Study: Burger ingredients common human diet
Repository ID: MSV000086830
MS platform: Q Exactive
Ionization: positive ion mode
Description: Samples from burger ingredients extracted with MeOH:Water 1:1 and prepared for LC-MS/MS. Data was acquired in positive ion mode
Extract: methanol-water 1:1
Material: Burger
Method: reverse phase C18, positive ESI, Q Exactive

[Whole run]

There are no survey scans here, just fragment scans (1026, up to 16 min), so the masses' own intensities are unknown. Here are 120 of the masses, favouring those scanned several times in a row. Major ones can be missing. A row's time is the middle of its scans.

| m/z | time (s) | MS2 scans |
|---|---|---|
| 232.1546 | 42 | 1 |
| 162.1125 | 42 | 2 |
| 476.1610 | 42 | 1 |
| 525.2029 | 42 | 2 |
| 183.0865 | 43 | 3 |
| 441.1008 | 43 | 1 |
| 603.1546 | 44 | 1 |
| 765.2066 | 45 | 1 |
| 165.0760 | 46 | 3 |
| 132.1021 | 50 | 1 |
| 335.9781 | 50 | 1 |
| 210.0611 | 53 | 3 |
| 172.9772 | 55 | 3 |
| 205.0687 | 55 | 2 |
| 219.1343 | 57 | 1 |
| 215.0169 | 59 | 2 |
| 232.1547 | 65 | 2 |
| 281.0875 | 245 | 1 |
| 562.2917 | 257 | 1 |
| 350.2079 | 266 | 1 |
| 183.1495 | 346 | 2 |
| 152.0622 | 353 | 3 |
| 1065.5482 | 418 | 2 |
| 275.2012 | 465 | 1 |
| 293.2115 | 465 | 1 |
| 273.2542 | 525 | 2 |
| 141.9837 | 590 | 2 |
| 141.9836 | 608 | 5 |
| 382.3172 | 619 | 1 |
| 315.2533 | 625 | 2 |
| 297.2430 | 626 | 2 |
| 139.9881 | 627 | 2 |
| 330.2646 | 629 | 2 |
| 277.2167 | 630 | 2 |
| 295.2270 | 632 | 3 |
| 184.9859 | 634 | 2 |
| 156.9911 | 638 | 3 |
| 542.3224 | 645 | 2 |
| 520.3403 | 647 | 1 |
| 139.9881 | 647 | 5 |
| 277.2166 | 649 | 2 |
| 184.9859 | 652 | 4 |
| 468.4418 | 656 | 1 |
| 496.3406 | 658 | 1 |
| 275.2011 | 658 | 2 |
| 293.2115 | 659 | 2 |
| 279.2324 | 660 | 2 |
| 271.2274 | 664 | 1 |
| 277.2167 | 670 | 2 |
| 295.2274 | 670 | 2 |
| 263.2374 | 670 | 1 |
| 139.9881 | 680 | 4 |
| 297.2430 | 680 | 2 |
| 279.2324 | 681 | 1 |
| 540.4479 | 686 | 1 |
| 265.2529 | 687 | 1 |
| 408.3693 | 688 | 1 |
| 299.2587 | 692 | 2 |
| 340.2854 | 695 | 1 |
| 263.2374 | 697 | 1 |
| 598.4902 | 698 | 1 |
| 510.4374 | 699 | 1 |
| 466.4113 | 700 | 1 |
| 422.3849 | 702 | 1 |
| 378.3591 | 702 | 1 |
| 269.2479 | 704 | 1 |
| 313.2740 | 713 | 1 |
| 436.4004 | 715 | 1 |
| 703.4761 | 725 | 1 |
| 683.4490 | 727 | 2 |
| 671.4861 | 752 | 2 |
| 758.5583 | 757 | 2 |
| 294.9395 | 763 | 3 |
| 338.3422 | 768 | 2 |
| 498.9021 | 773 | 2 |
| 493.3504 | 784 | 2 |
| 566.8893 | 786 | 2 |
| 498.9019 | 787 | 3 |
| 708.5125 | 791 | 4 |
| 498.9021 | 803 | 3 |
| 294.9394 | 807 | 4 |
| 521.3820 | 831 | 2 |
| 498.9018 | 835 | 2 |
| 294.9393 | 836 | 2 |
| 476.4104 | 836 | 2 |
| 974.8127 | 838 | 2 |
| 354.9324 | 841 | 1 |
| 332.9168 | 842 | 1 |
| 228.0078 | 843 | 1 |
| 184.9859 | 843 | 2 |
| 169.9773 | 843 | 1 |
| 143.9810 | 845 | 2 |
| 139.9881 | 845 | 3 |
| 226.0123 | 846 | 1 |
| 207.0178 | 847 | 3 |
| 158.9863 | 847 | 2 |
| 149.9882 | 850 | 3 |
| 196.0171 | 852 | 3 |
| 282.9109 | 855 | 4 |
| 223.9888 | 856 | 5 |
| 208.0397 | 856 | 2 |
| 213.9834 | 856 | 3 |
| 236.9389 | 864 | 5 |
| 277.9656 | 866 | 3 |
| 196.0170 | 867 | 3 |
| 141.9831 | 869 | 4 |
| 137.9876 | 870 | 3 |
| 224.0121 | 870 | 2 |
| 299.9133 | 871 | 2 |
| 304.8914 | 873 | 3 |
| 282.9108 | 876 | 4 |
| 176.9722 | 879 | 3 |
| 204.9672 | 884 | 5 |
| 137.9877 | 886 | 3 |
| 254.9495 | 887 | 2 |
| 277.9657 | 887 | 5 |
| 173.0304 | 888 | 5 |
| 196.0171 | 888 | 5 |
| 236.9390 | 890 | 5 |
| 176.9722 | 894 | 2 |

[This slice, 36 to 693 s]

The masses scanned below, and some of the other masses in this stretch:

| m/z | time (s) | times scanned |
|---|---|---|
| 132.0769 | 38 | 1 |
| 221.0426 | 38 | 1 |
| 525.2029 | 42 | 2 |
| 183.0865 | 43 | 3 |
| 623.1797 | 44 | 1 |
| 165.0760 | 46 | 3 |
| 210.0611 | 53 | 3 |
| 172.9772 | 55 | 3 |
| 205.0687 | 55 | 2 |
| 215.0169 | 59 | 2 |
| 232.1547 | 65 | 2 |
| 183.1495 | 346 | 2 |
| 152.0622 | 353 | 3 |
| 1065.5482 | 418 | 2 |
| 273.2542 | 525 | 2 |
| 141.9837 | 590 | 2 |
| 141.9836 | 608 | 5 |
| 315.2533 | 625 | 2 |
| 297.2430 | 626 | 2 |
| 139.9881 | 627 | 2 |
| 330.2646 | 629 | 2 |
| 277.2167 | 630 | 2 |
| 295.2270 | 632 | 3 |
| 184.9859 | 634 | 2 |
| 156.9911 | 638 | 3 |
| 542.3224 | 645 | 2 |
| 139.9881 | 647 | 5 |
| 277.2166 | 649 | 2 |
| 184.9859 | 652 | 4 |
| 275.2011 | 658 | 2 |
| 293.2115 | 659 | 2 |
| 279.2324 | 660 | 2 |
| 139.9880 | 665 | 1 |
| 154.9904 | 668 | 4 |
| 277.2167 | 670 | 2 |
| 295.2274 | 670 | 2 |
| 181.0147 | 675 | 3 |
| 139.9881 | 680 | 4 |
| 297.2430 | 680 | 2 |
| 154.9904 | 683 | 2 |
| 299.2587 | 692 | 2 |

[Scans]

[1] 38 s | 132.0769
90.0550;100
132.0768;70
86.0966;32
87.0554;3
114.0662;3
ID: Likely Creatine, CN(CC(=O)O)C(=N)N (C4H9N3O2, [M+H]+). Confidence 0.89.
Possible structures for C4H9N3O2 [M+H]+ (probability):
Creatine, CN(CC(=O)O)C(=N)N: 89%
something else: 11%

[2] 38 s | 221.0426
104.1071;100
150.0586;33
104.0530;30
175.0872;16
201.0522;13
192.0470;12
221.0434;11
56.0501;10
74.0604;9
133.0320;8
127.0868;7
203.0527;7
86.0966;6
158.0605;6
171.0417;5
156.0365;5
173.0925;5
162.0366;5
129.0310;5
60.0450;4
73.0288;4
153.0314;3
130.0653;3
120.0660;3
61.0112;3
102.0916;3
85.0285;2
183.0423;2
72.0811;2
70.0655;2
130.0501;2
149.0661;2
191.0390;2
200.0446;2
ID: Composition C6H14KO6+; not identified further. This ion alone may not settle the call. Much of the strong signal is not assigned to this ion.

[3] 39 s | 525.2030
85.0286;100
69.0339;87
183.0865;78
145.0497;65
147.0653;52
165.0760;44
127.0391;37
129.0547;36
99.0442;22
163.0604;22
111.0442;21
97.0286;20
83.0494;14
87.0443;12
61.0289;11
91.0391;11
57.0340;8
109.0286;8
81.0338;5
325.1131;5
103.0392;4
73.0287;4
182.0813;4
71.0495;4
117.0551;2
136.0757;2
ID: C18H37O17+; most likely C18H36O17 as [M+H]+. No structure assigned. Confidence 0.89.

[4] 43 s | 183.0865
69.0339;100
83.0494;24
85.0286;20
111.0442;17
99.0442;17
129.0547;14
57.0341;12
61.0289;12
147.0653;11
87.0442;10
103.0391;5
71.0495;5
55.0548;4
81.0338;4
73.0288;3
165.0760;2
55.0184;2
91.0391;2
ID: Formula C6H14O6, ion [M+H]+. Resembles Mannitol (OCC(O)C(O)C(O)C(O)CO) but not peak for peak; possibly an isomer.

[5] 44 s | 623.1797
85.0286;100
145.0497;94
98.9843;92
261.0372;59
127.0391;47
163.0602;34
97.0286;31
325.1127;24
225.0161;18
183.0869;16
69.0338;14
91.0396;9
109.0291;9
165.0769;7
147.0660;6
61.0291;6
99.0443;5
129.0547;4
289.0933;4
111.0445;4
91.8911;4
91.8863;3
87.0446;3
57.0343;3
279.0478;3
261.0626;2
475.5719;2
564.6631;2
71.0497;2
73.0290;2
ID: Tentative formulas, best first: C23H36NaO18+ 0.59. The first would be C23H36O18 as [M+Na]+.

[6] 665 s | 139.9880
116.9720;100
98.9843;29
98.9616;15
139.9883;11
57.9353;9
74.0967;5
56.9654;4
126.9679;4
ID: Reads as inorganic or metal-containing ion. Confidence 0.80.

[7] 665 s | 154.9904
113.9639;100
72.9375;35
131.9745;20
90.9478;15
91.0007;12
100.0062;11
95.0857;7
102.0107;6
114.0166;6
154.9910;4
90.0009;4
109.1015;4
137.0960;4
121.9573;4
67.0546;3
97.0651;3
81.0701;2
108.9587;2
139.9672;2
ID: Reads as inorganic or metal-containing ion. Confidence 0.80.

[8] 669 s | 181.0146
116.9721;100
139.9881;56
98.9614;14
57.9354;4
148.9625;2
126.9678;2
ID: Reads as inorganic or metal-containing ion. Confidence 0.80.

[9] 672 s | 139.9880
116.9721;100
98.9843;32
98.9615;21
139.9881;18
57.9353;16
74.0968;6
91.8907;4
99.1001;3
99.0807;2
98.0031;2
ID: Reads as inorganic or metal-containing ion. Confidence 0.80.

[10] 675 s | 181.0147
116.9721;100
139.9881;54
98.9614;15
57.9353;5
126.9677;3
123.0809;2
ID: Reads as inorganic or metal-containing ion. Confidence 0.80.

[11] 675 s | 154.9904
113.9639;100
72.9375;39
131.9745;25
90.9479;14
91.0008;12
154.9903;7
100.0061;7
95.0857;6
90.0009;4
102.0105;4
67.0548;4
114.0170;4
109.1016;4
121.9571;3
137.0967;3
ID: Reads as inorganic or metal-containing ion. Confidence 0.80.

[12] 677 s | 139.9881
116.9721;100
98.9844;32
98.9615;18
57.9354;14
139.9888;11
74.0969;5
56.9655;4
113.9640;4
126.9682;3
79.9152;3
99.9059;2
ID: Reads as inorganic or metal-containing ion. Confidence 0.80.

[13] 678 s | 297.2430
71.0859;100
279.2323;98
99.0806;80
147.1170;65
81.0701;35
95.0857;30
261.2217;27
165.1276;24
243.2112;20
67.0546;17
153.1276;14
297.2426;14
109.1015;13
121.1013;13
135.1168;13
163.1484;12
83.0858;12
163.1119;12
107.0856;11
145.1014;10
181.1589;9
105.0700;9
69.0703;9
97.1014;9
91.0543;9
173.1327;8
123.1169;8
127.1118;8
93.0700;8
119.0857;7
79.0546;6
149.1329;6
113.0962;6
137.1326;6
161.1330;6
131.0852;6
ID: Composition C18H33O3+; not identified further. Confidence 1.00.

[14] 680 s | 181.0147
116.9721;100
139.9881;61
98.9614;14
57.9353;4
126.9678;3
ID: Reads as inorganic or metal-containing ion. Confidence 0.80.

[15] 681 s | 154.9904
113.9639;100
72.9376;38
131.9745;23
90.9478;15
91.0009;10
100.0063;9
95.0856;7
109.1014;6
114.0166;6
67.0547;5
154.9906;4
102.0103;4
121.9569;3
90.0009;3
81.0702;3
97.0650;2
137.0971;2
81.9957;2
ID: Reads as inorganic or metal-containing ion. Confidence 0.80.

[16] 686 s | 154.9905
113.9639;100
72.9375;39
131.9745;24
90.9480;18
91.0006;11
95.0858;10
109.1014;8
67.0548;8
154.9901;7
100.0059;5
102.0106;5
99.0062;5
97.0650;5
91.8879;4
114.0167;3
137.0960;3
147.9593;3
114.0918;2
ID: Reads as inorganic or metal-containing ion. Confidence 0.80.

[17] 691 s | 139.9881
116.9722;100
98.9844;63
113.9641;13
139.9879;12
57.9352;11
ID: Reads as inorganic or metal-containing ion. Confidence 0.80.

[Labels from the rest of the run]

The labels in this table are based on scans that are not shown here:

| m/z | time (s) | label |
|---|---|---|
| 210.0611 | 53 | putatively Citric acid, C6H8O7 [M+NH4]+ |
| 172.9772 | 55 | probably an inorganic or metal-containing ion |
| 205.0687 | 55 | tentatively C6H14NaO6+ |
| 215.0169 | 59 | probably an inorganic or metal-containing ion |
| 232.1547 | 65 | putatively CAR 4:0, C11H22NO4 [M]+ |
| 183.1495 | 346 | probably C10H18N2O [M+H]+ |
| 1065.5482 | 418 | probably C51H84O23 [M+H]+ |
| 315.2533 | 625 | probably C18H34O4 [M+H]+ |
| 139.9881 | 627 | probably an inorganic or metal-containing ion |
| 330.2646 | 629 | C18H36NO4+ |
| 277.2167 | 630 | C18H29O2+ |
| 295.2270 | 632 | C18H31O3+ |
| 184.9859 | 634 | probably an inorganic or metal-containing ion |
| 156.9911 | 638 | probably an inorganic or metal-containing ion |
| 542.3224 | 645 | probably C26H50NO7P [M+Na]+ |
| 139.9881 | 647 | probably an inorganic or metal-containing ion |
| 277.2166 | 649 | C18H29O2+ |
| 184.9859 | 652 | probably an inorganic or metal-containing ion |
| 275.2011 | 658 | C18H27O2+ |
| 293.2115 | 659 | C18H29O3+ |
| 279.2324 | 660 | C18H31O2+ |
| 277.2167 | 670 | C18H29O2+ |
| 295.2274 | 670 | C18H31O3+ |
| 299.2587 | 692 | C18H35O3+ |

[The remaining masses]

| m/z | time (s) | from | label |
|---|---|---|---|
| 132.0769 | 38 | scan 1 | likely Creatine, C4H9N3O2 [M+H]+ |
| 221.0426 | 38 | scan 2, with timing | probably [M+K]+ of the molecule that gives 183.0865 (tentatively Mannitol or an isomer) |
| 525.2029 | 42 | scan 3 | probably C18H36O17 [M+H]+ |
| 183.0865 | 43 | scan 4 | tentatively Mannitol or an isomer, C6H14O6 [M+H]+ |
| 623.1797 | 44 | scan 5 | unlabelled |
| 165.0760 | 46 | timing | probably [M+H-H2O]+ of the molecule that gives 183.0865 (tentatively Mannitol or an isomer) |
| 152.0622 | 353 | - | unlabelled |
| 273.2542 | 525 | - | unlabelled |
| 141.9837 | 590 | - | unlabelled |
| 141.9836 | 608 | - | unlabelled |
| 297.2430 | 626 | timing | probably [M+H-H2O]+ of the molecule that gives 315.2533 (C18H34O4) |
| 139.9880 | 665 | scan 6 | probably an inorganic or metal-containing ion |
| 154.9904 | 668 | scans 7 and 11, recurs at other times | probably an inorganic or metal-containing ion (perhaps background, or a peak's tail) |
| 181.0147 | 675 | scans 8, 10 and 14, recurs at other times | probably an inorganic or metal-containing ion (perhaps background, or a peak's tail) |
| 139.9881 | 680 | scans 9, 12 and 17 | probably an inorganic or metal-containing ion |
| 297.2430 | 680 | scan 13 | C18H33O3+ |
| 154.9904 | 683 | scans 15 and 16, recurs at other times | probably an inorganic or metal-containing ion (perhaps background, or a peak's tail) |

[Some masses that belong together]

- At 43 s, 3 masses probably come from one molecule, tentatively Mannitol or an isomer (C6H14O6): 183.0865 [M+H]+, 221.0426 [M+K]+ and 165.0760 [M+H-H2O]+.
- At 625 s, 2 masses probably come from one molecule, C18H34O4: 315.2533 [M+H]+ and 297.2430 [M+H-H2O]+.